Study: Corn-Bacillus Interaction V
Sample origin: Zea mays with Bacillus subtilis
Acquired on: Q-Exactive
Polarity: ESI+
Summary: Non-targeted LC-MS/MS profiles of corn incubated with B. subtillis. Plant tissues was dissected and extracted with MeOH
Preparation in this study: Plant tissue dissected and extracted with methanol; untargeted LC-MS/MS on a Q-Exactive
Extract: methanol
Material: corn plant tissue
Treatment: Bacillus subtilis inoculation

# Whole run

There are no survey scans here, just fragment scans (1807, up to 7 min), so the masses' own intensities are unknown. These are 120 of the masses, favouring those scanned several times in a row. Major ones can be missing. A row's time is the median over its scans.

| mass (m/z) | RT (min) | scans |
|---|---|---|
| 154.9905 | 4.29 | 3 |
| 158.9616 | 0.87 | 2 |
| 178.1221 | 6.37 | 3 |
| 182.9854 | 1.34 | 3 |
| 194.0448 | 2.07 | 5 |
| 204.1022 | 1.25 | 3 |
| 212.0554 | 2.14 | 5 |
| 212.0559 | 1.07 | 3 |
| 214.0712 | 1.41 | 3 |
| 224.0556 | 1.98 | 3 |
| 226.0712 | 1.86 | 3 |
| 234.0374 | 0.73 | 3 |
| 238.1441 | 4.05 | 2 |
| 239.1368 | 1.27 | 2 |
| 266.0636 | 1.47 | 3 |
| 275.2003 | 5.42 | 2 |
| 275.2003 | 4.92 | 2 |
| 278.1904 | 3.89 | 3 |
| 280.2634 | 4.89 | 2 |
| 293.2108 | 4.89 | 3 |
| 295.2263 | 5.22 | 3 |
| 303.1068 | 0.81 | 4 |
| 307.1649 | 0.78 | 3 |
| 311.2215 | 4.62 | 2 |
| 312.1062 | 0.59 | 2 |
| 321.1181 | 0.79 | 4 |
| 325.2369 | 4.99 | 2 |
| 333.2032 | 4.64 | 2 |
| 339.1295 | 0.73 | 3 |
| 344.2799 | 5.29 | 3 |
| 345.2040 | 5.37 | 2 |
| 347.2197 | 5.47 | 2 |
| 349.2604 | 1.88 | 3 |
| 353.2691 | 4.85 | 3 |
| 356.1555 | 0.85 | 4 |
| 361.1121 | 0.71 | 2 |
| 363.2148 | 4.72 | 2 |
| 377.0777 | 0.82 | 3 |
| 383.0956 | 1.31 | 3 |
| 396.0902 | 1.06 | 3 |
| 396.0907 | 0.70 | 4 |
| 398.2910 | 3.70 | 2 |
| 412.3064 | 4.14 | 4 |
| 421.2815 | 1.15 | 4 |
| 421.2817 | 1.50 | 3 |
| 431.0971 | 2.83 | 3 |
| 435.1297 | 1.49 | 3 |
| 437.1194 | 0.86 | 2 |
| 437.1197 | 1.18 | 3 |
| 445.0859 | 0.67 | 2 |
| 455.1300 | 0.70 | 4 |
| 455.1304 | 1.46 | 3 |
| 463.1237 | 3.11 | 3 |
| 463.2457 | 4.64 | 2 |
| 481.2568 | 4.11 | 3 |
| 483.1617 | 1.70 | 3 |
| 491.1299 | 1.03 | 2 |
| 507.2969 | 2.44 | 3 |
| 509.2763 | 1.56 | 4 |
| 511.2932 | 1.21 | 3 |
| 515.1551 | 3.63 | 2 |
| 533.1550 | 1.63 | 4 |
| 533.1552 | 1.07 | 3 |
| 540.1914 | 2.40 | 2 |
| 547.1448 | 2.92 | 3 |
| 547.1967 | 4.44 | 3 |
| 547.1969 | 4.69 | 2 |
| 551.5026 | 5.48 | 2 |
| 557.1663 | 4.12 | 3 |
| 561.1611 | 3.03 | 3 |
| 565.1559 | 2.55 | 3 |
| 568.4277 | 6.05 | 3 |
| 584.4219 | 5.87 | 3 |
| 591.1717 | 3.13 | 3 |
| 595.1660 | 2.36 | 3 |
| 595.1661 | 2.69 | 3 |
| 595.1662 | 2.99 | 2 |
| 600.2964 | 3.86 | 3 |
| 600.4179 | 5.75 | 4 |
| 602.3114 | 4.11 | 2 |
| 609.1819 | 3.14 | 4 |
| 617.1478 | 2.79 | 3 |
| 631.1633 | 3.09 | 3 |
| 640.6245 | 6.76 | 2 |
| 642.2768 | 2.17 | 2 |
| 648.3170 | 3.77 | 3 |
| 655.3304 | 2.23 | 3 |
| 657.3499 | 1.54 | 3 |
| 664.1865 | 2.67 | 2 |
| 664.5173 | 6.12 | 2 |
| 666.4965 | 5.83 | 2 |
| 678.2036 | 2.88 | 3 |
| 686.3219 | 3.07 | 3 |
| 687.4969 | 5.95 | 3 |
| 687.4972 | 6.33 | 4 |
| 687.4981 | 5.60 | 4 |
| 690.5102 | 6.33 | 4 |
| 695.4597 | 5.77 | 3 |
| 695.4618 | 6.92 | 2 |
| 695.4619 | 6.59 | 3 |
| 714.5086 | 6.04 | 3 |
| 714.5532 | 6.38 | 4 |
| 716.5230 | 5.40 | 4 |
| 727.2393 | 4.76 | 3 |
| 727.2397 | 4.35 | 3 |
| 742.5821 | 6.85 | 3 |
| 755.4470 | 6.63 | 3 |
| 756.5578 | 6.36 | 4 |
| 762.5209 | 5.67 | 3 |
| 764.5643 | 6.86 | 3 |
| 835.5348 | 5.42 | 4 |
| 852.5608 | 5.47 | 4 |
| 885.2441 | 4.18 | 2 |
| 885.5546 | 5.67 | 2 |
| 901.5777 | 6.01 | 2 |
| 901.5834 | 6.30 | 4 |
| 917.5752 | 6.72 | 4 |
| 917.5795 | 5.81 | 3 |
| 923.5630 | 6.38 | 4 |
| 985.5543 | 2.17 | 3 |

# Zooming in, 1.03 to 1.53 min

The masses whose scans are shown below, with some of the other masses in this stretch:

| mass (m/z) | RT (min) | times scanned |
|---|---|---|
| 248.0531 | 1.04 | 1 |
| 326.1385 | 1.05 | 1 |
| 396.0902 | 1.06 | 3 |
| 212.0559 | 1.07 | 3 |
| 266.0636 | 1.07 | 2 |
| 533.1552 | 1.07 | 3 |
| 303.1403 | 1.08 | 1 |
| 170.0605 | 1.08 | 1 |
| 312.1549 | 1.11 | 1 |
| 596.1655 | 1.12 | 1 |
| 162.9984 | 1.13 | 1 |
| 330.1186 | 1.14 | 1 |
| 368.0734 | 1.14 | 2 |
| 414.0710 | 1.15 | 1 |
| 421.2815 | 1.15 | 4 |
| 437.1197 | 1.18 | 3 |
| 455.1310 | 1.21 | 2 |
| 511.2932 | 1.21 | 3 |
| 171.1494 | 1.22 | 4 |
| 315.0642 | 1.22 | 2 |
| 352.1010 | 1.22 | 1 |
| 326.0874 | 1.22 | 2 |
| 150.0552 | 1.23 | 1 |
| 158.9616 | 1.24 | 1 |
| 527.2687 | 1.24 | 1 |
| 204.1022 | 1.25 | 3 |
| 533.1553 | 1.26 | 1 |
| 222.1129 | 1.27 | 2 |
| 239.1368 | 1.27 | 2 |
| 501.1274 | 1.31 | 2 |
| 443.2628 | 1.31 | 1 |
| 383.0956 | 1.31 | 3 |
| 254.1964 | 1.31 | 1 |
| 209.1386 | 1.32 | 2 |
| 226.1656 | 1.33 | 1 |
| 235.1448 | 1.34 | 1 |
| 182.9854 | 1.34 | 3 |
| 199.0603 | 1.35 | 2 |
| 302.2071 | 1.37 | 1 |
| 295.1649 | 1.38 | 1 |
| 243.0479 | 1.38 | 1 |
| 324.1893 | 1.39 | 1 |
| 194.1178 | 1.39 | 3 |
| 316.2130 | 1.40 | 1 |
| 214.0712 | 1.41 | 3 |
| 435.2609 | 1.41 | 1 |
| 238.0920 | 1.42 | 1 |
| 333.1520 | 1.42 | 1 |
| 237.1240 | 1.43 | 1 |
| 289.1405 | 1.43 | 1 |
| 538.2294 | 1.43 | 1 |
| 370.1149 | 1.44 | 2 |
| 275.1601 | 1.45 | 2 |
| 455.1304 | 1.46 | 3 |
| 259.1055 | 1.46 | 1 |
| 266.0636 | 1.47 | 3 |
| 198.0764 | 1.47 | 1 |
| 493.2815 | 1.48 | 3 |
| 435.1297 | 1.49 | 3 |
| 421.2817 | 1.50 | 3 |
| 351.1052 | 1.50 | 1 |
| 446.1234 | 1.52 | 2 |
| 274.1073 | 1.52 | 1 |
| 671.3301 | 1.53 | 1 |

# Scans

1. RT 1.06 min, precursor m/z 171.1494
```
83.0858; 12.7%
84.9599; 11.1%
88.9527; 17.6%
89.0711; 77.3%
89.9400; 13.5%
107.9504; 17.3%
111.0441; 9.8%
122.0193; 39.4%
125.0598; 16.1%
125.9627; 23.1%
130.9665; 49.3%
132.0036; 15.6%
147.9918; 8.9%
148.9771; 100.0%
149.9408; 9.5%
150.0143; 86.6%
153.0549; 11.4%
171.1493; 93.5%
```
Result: Ion formula probably C9H19N2O+. A better scan would help confirm this. Some main peaks are unassigned, so the spectrum may be mixed.

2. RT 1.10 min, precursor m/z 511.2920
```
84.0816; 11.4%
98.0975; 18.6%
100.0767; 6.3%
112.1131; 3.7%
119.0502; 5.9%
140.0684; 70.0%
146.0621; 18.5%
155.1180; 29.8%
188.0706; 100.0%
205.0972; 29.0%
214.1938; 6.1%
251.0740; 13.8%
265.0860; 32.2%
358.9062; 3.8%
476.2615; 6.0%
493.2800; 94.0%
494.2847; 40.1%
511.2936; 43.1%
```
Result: Likely formula C28H38N4O5 ([M+H]+, ion C28H39N4O5+). A better scan would help confirm this. Confidence 0.84.
Fragment ions:
511.2936 C28H39N4O5+ (precursor)
493.2800 C28H37N4O4+ (H2O lost)
265.0860 C17H13O3+
205.0972 C11H13N2O2+
188.0706 C11H10NO2+
155.1180 C8H15N2O+
119.0502 C8H7O+
100.0767 C5H10NO+
98.0975 C6H12N+
84.0816 C5H10N+

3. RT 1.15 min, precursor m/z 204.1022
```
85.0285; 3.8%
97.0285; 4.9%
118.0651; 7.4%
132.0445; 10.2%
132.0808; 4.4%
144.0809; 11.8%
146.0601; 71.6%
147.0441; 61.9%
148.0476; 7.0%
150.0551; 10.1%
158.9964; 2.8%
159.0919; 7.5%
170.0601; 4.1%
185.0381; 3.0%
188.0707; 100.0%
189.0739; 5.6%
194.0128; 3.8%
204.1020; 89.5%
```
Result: Ion formula C12H14NO2+; adduct and structure open. Confidence 1.00.
Fragment ions:
204.1020 C12H14NO2+ (precursor)
188.0707 C11H10NO2+ (CH4 lost)
170.0601 C11H8NO+
150.0551 C8H8NO2+ (C4H6 lost)
147.0441 C9H7O2+ (C3H7N lost)
146.0601 C9H8NO+ (C3H6O lost)
144.0809 C10H10N+ (C2H4O2 lost)
132.0808 C9H10N+ (C3H4O2 lost)
132.0445 C8H6NO+ (C4H8O lost)
118.0651 C8H8N+ (C4H6O2 lost)
97.0285 C5H5O2+
Candidates for C12H13NO2 [M+H]+, with the chance of each:
45% N-cyclopropyl-3-(4-hydroxyphenyl)prop-2-enamide, O=C(C=Cc1ccc(O)cc1)NC1CC1
5% 4-(5-hydroxy-1H-indol-3-yl)butan-2-one, CC(=O)CCc1c[nH]c2ccc(O)cc12
5% 3-(4-hydroxyphenyl)-N-prop-2-enylprop-2-enamide, C=CCNC(=O)C=Cc1ccc(O)cc1
45% none of these

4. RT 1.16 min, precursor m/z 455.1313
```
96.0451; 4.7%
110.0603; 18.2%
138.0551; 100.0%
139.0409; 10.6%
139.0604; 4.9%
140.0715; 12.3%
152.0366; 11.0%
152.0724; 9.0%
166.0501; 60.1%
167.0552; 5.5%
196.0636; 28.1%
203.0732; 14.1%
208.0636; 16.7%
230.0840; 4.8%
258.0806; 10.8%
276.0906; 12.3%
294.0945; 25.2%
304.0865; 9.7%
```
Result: Fragments with one fitting formula: 140.0715 C7H10NO2+, 138.0551 C7H8NO2+, 110.0603 C6H8NO+. Formula: undetermined. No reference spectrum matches.

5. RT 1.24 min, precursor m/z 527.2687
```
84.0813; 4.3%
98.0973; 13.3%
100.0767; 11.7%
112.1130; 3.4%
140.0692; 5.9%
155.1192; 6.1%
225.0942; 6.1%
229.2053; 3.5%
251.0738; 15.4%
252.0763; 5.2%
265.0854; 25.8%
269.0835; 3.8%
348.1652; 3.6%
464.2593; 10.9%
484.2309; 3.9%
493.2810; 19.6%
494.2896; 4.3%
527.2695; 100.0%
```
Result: Precursor loses H2S to 493.2810. Fragments with one fitting formula: 112.1130 C7H14N+, 98.0973 C6H12N+, 84.0813 C5H10N+. Formula: undetermined. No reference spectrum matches.

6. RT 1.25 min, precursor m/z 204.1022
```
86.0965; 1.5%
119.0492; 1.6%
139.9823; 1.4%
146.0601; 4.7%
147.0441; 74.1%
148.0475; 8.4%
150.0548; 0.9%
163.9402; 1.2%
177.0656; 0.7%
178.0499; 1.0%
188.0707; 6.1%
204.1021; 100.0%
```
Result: Ion formula C12H14NO2+; adduct and structure open. Confidence 0.99.
Fragment ions:
204.1021 C12H14NO2+ (precursor)
188.0707 C11H10NO2+ (CH4 lost)
147.0441 C9H7O2+ (C3H7N lost)
146.0601 C9H8NO+ (C3H6O lost)

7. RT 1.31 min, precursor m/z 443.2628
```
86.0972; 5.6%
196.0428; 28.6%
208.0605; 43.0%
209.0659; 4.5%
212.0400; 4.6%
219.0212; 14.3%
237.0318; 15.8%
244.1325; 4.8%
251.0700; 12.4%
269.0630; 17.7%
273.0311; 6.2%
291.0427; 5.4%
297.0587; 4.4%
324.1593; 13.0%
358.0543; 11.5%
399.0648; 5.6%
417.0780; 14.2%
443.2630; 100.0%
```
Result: Ion formula C22H36N4NaO4+; adduct and structure open. Another ion of the same compound would help confirm this.

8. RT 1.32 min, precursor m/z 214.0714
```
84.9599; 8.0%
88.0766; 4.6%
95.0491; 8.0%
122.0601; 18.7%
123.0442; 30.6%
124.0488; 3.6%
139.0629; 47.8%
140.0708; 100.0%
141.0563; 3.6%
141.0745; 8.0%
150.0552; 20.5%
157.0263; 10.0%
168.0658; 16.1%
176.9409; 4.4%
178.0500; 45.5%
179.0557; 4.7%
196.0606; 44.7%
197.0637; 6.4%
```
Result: Likely formula C9H11NO5 ([M+H]+, ion C9H12NO5+). Confidence 0.98.
Fragment ions:
196.0606 C9H10NO4+ (H2O lost)
178.0500 C9H8NO3+ (2 H2O lost)
168.0658 C8H10NO3+ (CH2O2 lost)
150.0552 C8H8NO2+ (CH2O2 + H2O lost)
140.0708 C7H10NO2+ (C2H2O3 lost)
139.0629 C7H9NO2+•
123.0442 C7H7O2+ (C2H5NO3 lost)
122.0601 C7H8NO+ (C2H4O4 lost)
95.0491 C6H7O+

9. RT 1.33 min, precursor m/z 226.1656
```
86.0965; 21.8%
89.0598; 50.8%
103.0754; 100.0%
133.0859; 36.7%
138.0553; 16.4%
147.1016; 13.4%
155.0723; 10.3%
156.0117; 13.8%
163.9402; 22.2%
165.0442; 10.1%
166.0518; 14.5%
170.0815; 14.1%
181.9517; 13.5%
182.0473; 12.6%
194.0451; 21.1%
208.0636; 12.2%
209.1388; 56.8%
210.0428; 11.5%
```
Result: Ion formula C9H24NO5+; adduct and structure open. Confidence 1.00.
Fragment ions:
209.1388 C9H21O5+ (NH3 lost)
147.1016 C7H15O3+
133.0859 C6H13O3+
103.0754 C5H11O2+
89.0598 C4H9O2+

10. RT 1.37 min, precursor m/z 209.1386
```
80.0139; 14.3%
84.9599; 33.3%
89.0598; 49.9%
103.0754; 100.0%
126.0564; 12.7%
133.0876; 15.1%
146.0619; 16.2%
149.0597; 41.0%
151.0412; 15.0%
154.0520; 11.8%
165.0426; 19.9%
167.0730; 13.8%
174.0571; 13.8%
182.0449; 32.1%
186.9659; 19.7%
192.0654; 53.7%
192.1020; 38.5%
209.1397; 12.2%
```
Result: Tentatively COCCOCCOCCOCCO (C9H20O5, [M+H]+). Some main peaks are unassigned, so the spectrum may be mixed.

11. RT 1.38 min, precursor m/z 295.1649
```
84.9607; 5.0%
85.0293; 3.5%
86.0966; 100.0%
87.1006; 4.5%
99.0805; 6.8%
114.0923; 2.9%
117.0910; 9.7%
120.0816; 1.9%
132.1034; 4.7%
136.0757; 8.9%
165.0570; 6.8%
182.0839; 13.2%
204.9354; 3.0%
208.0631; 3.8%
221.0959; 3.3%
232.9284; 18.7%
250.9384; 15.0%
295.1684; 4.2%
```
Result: Likely H-Leu-Tyr-OH, CC(C)CC(N)C(=O)NC(Cc1ccc(O)cc1)C(=O)O or a close isomer (C15H22N2O4, [M+H]+). Confidence 0.86. Likely class: Carboxylic acids and derivatives.
Fragment ions:
295.1684 C15H23N2O4+ (precursor)
182.0839 C12H10N2+•
136.0757 C8H10NO+
117.0910 C6H13O2+
99.0805 C6H11O+
86.0966 C5H12N+
Candidates for C15H22N2O4 [M+H]+, with the chance of each:
21% H-Leu-Tyr-OH, CC(C)CC(N)C(=O)NC(Cc1ccc(O)cc1)C(=O)O
14% Ile-Tyr, CCC(C)C(N)C(=O)NC(Cc1ccc(O)cc1)C(=O)O
65% none of these

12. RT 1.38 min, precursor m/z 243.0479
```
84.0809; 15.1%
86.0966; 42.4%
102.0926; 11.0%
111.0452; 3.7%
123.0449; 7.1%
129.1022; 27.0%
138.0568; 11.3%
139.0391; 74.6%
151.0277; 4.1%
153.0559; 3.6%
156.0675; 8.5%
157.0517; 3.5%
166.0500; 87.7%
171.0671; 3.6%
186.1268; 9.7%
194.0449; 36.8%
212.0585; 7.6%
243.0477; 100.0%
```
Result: Formula: undetermined. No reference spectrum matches.

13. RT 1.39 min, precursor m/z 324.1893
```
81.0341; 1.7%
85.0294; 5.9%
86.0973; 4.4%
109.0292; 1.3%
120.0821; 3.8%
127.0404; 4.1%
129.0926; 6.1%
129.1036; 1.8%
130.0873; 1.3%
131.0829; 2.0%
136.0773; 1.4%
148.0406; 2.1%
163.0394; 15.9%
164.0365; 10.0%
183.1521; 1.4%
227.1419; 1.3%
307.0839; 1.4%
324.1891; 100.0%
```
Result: Likely formula C14H27N3O4 ([M+Na]+, ion C14H27N3NaO4+). Another ion of the same compound would help confirm this. Confidence 0.88.
Fragment ions:
324.1891 C14H27N3NaO4+ (precursor)
163.0394 C9H7O3+
130.0873 C6H12NO2+
109.0292 C6H5O2+
86.0973 C5H12N+
85.0294 C4H5O2+
81.0341 C5H5O+

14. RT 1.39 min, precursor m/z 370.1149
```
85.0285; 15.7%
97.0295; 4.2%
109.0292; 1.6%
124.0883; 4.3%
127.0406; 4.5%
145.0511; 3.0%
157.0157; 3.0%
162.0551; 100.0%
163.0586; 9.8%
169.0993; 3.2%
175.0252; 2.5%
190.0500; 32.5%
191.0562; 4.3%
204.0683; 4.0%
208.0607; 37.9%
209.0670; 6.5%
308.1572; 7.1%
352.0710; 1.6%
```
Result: Likely formula C16H19NO9 ([M+H]+, ion C16H20NO9+). Confidence 0.99. Likely class: Indoles and derivatives.
Fragment ions:
208.0607 C10H10NO4+
190.0500 C10H8NO3+
162.0551 C9H8NO2+
85.0285 C4H5O2+
Candidates for C16H19NO9 [M+H]+, with the chance of each:
15% 7-hydroxy-2-oxindole-3-acetic acid beta-glucoside, O=C(O)CC1C(=O)Nc2c(OC3OC(CO)C(O)C(O)C3O)cccc21
85% none of these

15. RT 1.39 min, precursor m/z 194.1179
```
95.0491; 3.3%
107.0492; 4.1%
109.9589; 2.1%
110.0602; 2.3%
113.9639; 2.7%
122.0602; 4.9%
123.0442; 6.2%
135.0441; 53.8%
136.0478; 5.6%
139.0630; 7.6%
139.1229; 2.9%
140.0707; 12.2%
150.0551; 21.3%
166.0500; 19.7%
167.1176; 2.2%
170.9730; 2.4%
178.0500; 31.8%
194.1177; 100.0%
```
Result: Ion formula C11H16NO2+; adduct and structure open. Confidence 0.98.
Fragment ions:
194.1177 C11H16NO2+ (precursor)
150.0551 C8H8NO2+ (C3H8 lost)
140.0707 C7H10NO2+ (C4H6 lost)
139.0630 C7H9NO2+•
135.0441 C8H7O2+ (C3H9N lost)
123.0442 C7H7O2+ (C4H9N lost)
122.0602 C7H8NO+ (C4H8O lost)
110.0602 C6H8NO+ (C5H8O lost)
107.0492 C7H7O+ (C4H9NO lost)
95.0491 C6H7O+ (C5H9NO lost)

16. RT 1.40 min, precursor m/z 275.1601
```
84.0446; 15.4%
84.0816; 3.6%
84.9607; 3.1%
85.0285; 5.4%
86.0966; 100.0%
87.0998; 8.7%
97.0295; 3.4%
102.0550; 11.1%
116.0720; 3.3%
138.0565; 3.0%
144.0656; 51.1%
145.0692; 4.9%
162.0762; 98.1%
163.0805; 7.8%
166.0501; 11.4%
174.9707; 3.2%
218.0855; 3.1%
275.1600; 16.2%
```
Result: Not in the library, but it fragments like Leu-Glu (CC(C)CC(N)C(=O)NC(CCC(=O)O)C(=O)O) offset by +14.0157 = +CH2. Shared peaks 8, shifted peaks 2. Formula C12H22N2O5, [M+H]+. The scaffold is a hypothesis.
Fragment ions:
275.1600 C12H23N2O5+ (precursor)
162.0762 C6H12NO4+
144.0656 C6H10NO3+
102.0550 C4H8NO2+
86.0966 C5H12N+
85.0285 C4H5O2+
84.0816 C5H10N+
84.0446 C4H6NO+

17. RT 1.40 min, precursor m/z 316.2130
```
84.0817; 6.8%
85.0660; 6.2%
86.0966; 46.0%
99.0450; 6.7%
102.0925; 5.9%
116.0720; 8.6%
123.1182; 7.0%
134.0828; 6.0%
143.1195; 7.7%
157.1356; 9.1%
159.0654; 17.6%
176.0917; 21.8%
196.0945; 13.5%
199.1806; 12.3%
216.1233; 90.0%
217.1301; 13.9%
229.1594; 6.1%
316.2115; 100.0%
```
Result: Likely formula C16H29NO5 ([M+H]+, ion C16H30NO5+). Confidence 0.73.
Fragment ions:
316.2115 C16H30NO5+ (precursor)
216.1233 C10H18NO4+
176.0917 C7H14NO4+
159.0654 C7H11O4+
99.0450 C5H7O2+
86.0966 C5H12N+
84.0817 C5H10N+
Candidates for C16H29NO5 [M+H]+, with the chance of each:
8% COC(=O)CCC(=O)OCCN1C(C)(C)CC(O)CC1(C)C
3% C=C(CC(=O)OC)OOCCN1C(C)(C)CC(O)CC1(C)C
89% none of these

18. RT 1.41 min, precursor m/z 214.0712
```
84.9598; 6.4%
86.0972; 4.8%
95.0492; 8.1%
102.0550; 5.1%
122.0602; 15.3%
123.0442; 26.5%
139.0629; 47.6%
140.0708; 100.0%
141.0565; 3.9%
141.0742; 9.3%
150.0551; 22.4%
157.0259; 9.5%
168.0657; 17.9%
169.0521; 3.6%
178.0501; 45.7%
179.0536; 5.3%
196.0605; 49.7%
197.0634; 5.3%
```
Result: Likely formula C9H11NO5 ([M+H]+, ion C9H12NO5+). Confidence 0.98.
Fragment ions:
196.0605 C9H10NO4+ (H2O lost)
178.0501 C9H8NO3+ (2 H2O lost)
168.0657 C8H10NO3+ (CH2O2 lost)
150.0551 C8H8NO2+ (CH2O2 + H2O lost)
140.0708 C7H10NO2+ (C2H2O3 lost)
139.0629 C7H9NO2+•
123.0442 C7H7O2+ (C2H5NO3 lost)
122.0602 C7H8NO+ (C2H4O4 lost)
102.0550 C4H8NO2+
95.0492 C6H7O+

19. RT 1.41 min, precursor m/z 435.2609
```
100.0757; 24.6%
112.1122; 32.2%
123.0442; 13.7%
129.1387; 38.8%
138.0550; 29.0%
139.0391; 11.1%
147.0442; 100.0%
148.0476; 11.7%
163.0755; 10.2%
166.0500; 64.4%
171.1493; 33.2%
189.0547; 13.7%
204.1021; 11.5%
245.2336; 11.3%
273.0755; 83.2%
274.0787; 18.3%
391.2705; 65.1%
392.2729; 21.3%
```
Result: Likely formula C22H34N4O5 ([M+H]+, ion C22H35N4O5+). Confidence 0.83. Likely class: Cinnamic acids and derivatives. A better scan would help confirm this.
Fragment ions:
391.2705 C21H35N4O3+ (CO2 lost)
245.2336 C12H29N4O+
204.1021 C12H14NO2+
189.0547 C11H9O3+
171.1493 C9H19N2O+
166.0500 C8H8NO3+
163.0755 C10H11O2+
147.0442 C9H7O2+
139.0391 C7H7O3+
138.0550 C7H8NO2+
129.1387 C7H17N2+
123.0442 C7H7O2+
112.1122 C7H14N+
100.0757 C5H10NO+
Candidates for C22H34N4O5 [M+H]+, with the chance of each:
7% NCCCN(CCCCNCCCNC(=O)CC(=O)O)C(=O)C=Cc1ccc(O)cc1 (in silico)
4% O=C(O)CC(=O)NCCCNCCCCNCCCNC(=O)C=Cc1ccc(O)cc1 (in silico)
89% none of these

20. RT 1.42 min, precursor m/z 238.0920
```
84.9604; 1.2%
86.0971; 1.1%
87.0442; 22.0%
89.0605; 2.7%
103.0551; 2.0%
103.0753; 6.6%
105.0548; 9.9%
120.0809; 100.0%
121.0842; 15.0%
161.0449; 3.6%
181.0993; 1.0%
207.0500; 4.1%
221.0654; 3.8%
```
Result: Ion formula probably C8H16NO7+.

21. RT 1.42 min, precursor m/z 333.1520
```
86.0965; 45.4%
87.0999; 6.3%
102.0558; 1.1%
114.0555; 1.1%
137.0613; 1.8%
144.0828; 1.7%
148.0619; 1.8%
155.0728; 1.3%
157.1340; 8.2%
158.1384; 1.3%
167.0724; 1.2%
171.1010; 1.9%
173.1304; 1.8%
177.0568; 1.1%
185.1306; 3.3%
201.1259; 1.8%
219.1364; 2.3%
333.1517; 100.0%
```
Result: Fragments with one fitting formula: 157.1340 C8H17N2O+, 86.0965 C5H12N+. Formula: undetermined. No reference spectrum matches.

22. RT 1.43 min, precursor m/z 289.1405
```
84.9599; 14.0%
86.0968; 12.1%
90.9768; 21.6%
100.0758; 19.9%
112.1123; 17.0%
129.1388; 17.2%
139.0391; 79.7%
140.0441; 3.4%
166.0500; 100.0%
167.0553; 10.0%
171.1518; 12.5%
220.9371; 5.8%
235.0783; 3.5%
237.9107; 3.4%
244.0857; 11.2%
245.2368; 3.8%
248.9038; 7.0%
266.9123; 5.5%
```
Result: Fragments with one fitting formula: 139.0391 C7H7O3+, 129.1388 C7H17N2+, 112.1123 C7H14N+, 100.0758 C5H10NO+, 86.0968 C5H12N+. Formula: undetermined. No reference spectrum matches.

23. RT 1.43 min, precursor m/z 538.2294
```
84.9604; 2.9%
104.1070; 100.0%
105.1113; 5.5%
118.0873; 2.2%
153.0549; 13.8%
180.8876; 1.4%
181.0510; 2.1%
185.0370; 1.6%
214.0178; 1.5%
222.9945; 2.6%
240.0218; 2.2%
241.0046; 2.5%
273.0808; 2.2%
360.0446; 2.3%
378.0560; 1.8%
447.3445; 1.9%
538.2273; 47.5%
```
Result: Fragments with one fitting formula: 153.0549 C8H9O3+, 104.1070 C5H14NO+. Formula: undetermined. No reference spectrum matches.

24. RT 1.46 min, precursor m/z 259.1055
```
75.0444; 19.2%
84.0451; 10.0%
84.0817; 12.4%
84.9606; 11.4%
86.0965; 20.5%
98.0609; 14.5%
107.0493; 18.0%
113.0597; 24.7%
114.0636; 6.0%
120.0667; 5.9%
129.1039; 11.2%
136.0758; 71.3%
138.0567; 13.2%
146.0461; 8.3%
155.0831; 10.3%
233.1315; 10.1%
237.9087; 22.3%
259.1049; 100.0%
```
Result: Likely formula C12H16N2O3 ([M+Na]+, ion C12H16N2NaO3+). Confidence 0.92. Likely class: Carboxylic acids and derivatives. Another ion of the same compound would help confirm this.
Fragment ions:
259.1049 C12H16N2NaO3+ (precursor)
146.0461 C6H7N2NaO+•
136.0758 C8H10NO+
113.0597 C6H9O2+
107.0493 C7H7O+
98.0609 C5H8NO+
86.0965 C5H12N+
84.0817 C5H10N+
84.0451 C4H6NO+
75.0444 C3H7O2+

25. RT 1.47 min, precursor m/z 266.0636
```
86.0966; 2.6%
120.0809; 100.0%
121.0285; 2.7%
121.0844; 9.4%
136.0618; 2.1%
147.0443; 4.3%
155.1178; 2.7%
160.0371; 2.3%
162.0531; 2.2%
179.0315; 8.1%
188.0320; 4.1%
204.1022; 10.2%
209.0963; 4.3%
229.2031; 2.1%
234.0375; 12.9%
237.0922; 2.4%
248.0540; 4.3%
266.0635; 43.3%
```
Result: Ion formula probably C10H13NNaO6+. Another ion of the same compound would help confirm this. Confidence 0.70.
Fragment ions:
266.0635 C10H13NNaO6+ (precursor)
248.0540 C10H11NNaO5+ (H2O lost)
234.0375 C9H9NNaO5+ (CH4O lost)
188.0320 C8H7NNaO3+ (C2H6O3 lost)
179.0315 C7H8NaO4+ (C3H5NO2 lost)
147.0443 C9H7O2+
120.0809 C8H10N+

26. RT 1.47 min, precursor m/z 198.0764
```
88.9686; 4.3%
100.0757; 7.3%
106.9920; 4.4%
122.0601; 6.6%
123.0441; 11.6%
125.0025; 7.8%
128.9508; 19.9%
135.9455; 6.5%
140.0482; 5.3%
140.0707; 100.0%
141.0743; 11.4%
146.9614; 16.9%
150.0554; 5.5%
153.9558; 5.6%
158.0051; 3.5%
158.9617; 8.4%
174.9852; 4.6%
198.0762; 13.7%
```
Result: Likely formula C9H11NO4 ([M+H]+, ion C9H12NO4+). A better scan would help confirm this. Confidence 0.72.
Fragment ions:
198.0762 C9H12NO4+ (precursor)
150.0554 C8H8NO2+ (CH4O2 lost)
140.0707 C7H10NO2+ (C2H2O2 lost)
123.0441 C7H7O2+ (C2H5NO2 lost)
122.0601 C7H8NO+ (C2H4O3 lost)
100.0757 C5H10NO+ (C4H2O3 lost)

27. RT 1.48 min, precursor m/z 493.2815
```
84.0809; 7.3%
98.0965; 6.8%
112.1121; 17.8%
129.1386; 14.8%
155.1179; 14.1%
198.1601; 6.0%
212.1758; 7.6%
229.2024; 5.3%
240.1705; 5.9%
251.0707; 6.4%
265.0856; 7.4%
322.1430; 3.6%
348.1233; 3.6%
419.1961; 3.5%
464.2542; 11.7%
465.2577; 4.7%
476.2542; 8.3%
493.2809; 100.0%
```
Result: [M+H]+ of C28H36N4O4; a weak lead is O=C1C2c3cc(ccc3OC2c2ccc(O)cc2)C2CC(O)=NCCCN1CCCCNCCCN2 or something close to it. Confidence 0.52. Likely class: 2-arylbenzofuran flavonoids.
Fragment ions:
493.2809 C28H37N4O4+ (precursor)
476.2542 C28H34N3O4+ (NH3 lost)
464.2542 C27H34N3O4+ (CH3N lost)
419.1961 C25H27N2O4+ (C3H10N2 lost)
348.1233 C21H18NO4+
322.1430 C20H20NO3+
265.0856 C17H13O3+
251.0707 C16H11O3+
240.1705 C12H22N3O2+
229.2024 C11H25N4O+
212.1758 C11H22N3O+
198.1601 C10H20N3O+
155.1179 C8H15N2O+
129.1386 C7H17N2+
112.1121 C7H14N+
98.0965 C6H12N+
84.0809 C5H10N+
Candidates for C28H36N4O4 [M+H]+, with the chance of each:
42% O=C1C2c3cc(ccc3OC2c2ccc(O)cc2)C2CC(O)=NCCCN1CCCCNCCCN2
13% O=C1CC2NCCCNCCCCN(CCCN1)C(=O)C1c3c(cccc32)OC1c1ccc(O)cc1
6% O=C1CC2NCCCNCCCCN(CCCN1)C(=O)C=Cc1ccc(O)c(c1)Oc1ccc2cc1
39% none of these

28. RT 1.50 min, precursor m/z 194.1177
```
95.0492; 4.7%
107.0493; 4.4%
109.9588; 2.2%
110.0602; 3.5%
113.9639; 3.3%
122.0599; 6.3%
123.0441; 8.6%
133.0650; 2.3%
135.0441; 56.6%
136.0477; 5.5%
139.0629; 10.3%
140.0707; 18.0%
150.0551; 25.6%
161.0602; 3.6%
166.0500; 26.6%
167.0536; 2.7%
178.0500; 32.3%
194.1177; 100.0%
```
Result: Likely formula C11H15NO2 ([M+H]+, ion C11H16NO2+). Confidence 0.71.
Fragment ions:
194.1177 C11H16NO2+ (precursor)
150.0551 C8H8NO2+ (C3H8 lost)
140.0707 C7H10NO2+ (C4H6 lost)
139.0629 C7H9NO2+•
135.0441 C8H7O2+ (C3H9N lost)
133.0650 C9H9O+ (C2H7NO lost)
123.0441 C7H7O2+ (C4H9N lost)
122.0599 C7H8NO+ (C4H8O lost)
110.0602 C6H8NO+ (C5H8O lost)
107.0493 C7H7O+ (C4H9NO lost)
95.0492 C6H7O+ (C5H9NO lost)

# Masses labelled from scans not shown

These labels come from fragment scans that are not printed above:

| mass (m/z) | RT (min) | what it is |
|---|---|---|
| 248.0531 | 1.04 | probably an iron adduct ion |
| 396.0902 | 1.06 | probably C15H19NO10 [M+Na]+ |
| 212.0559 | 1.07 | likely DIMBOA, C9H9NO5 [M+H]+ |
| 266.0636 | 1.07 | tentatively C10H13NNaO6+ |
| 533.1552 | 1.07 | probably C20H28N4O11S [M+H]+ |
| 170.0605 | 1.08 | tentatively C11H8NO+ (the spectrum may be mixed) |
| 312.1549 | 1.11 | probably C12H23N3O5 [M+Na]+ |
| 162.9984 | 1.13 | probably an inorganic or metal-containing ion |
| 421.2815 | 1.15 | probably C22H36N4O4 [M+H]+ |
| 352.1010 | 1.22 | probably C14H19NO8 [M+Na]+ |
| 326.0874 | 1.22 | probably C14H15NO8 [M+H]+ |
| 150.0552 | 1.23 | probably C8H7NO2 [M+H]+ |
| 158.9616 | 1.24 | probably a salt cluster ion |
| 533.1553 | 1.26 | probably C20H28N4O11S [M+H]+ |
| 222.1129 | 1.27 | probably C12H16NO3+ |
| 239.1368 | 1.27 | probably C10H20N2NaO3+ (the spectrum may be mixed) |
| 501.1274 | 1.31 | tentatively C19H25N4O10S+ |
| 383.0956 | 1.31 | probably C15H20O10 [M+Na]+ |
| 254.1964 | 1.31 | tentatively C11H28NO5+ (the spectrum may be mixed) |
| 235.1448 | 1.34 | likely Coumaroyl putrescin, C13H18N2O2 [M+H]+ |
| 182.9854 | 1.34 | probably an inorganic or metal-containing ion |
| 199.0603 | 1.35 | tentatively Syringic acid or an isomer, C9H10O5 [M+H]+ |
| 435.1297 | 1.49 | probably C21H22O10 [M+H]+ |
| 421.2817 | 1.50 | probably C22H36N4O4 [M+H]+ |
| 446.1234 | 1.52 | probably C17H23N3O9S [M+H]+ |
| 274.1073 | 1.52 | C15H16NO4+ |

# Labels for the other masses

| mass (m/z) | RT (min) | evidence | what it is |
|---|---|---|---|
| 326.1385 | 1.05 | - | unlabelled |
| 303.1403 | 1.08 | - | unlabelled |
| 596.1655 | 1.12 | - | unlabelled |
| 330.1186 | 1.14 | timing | probably [M+H]+ of the molecule that gives 352.1010 (C14H19NO8) |
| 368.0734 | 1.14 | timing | probably [M+K]+ of the molecule that gives 352.1010 (C14H19NO8) |
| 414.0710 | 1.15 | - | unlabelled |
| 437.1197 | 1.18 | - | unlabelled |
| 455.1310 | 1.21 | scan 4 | unlabelled |
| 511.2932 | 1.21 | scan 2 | probably C28H38N4O5 [M+H]+ |
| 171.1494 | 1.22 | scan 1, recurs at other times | tentatively C9H19N2O+ (the spectrum may be mixed) (perhaps background, or a peak's tail) |
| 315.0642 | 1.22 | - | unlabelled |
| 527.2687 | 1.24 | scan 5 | unlabelled |
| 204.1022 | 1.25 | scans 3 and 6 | C12H14NO2+ |
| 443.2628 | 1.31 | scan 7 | probably C22H36N4NaO4+ |
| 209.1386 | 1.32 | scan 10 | tentatively COCCOCCOCCOCCO, C9H20O5 [M+H]+ (the spectrum may be mixed), usually a lab contaminant |
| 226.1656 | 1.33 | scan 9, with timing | probably [M+NH4]+ of the molecule that gives 209.1386 (tentatively COCCOCCOCCOCCO), usually a lab contaminant |
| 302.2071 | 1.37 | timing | probably [M+H]+ of the molecule that gives 324.1893 (C14H27N3O4) |
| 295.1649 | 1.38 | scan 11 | likely H-Leu-Tyr-OH or an isomer, C15H22N2O4 [M+H]+ |
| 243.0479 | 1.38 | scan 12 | unlabelled |
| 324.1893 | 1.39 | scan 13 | probably C14H27N3O4 [M+Na]+ |
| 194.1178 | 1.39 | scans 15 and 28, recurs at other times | probably C11H15NO2 [M+H]+ (perhaps background, or a peak's tail) |
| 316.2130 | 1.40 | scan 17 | probably C16H29NO5 [M+H]+ |
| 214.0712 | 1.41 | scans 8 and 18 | probably C9H11NO5 [M+H]+ |
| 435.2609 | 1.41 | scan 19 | probably C22H34N4O5 [M+H]+ |
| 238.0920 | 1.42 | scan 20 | tentatively C8H16NO7+ |
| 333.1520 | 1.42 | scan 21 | unlabelled |
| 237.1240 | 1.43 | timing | probably [M+H]+ of the molecule that gives 259.1055 (C12H16N2O3) |
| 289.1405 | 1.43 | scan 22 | unlabelled |
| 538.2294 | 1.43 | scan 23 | unlabelled |
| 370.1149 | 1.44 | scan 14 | probably C16H19NO9 [M+H]+ |
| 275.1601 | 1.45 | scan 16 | probably C12H22N2O5 [M+H]+ |
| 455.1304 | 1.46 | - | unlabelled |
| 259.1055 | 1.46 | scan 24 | probably C12H16N2O3 [M+Na]+ |
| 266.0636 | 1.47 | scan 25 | tentatively C10H13NNaO6+ |
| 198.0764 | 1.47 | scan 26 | probably C9H11NO4 [M+H]+ |
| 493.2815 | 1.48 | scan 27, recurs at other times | tentatively O=C1C2c3cc(ccc3OC2c2ccc(O)cc2)C2CC(O)=NCCCN1CCCCNCCCN2 or an isomer, C28H36N4O4 [M+H]+ (perhaps background, or a peak's tail) |
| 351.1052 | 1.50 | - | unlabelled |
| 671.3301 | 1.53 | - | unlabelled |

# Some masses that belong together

- At 1.22 min, 3 masses probably come from one molecule, C14H19NO8: 352.1010 [M+Na]+, 330.1186 [M+H]+ and 368.0734 [M+K]+.
- At 1.32 min, 2 masses probably come from one molecule, tentatively COCCOCCOCCOCCO (C9H20O5), usually a lab contaminant: 209.1386 [M+H]+ and 226.1656 [M+NH4]+.
- At 1.39 min, 2 masses probably come from one molecule, C14H27N3O4: 324.1893 [M+Na]+ and 302.2071 [M+H]+.
- At 1.46 min, 2 masses probably come from one molecule, C12H16N2O3: 259.1055 [M+Na]+ and 237.1240 [M+H]+.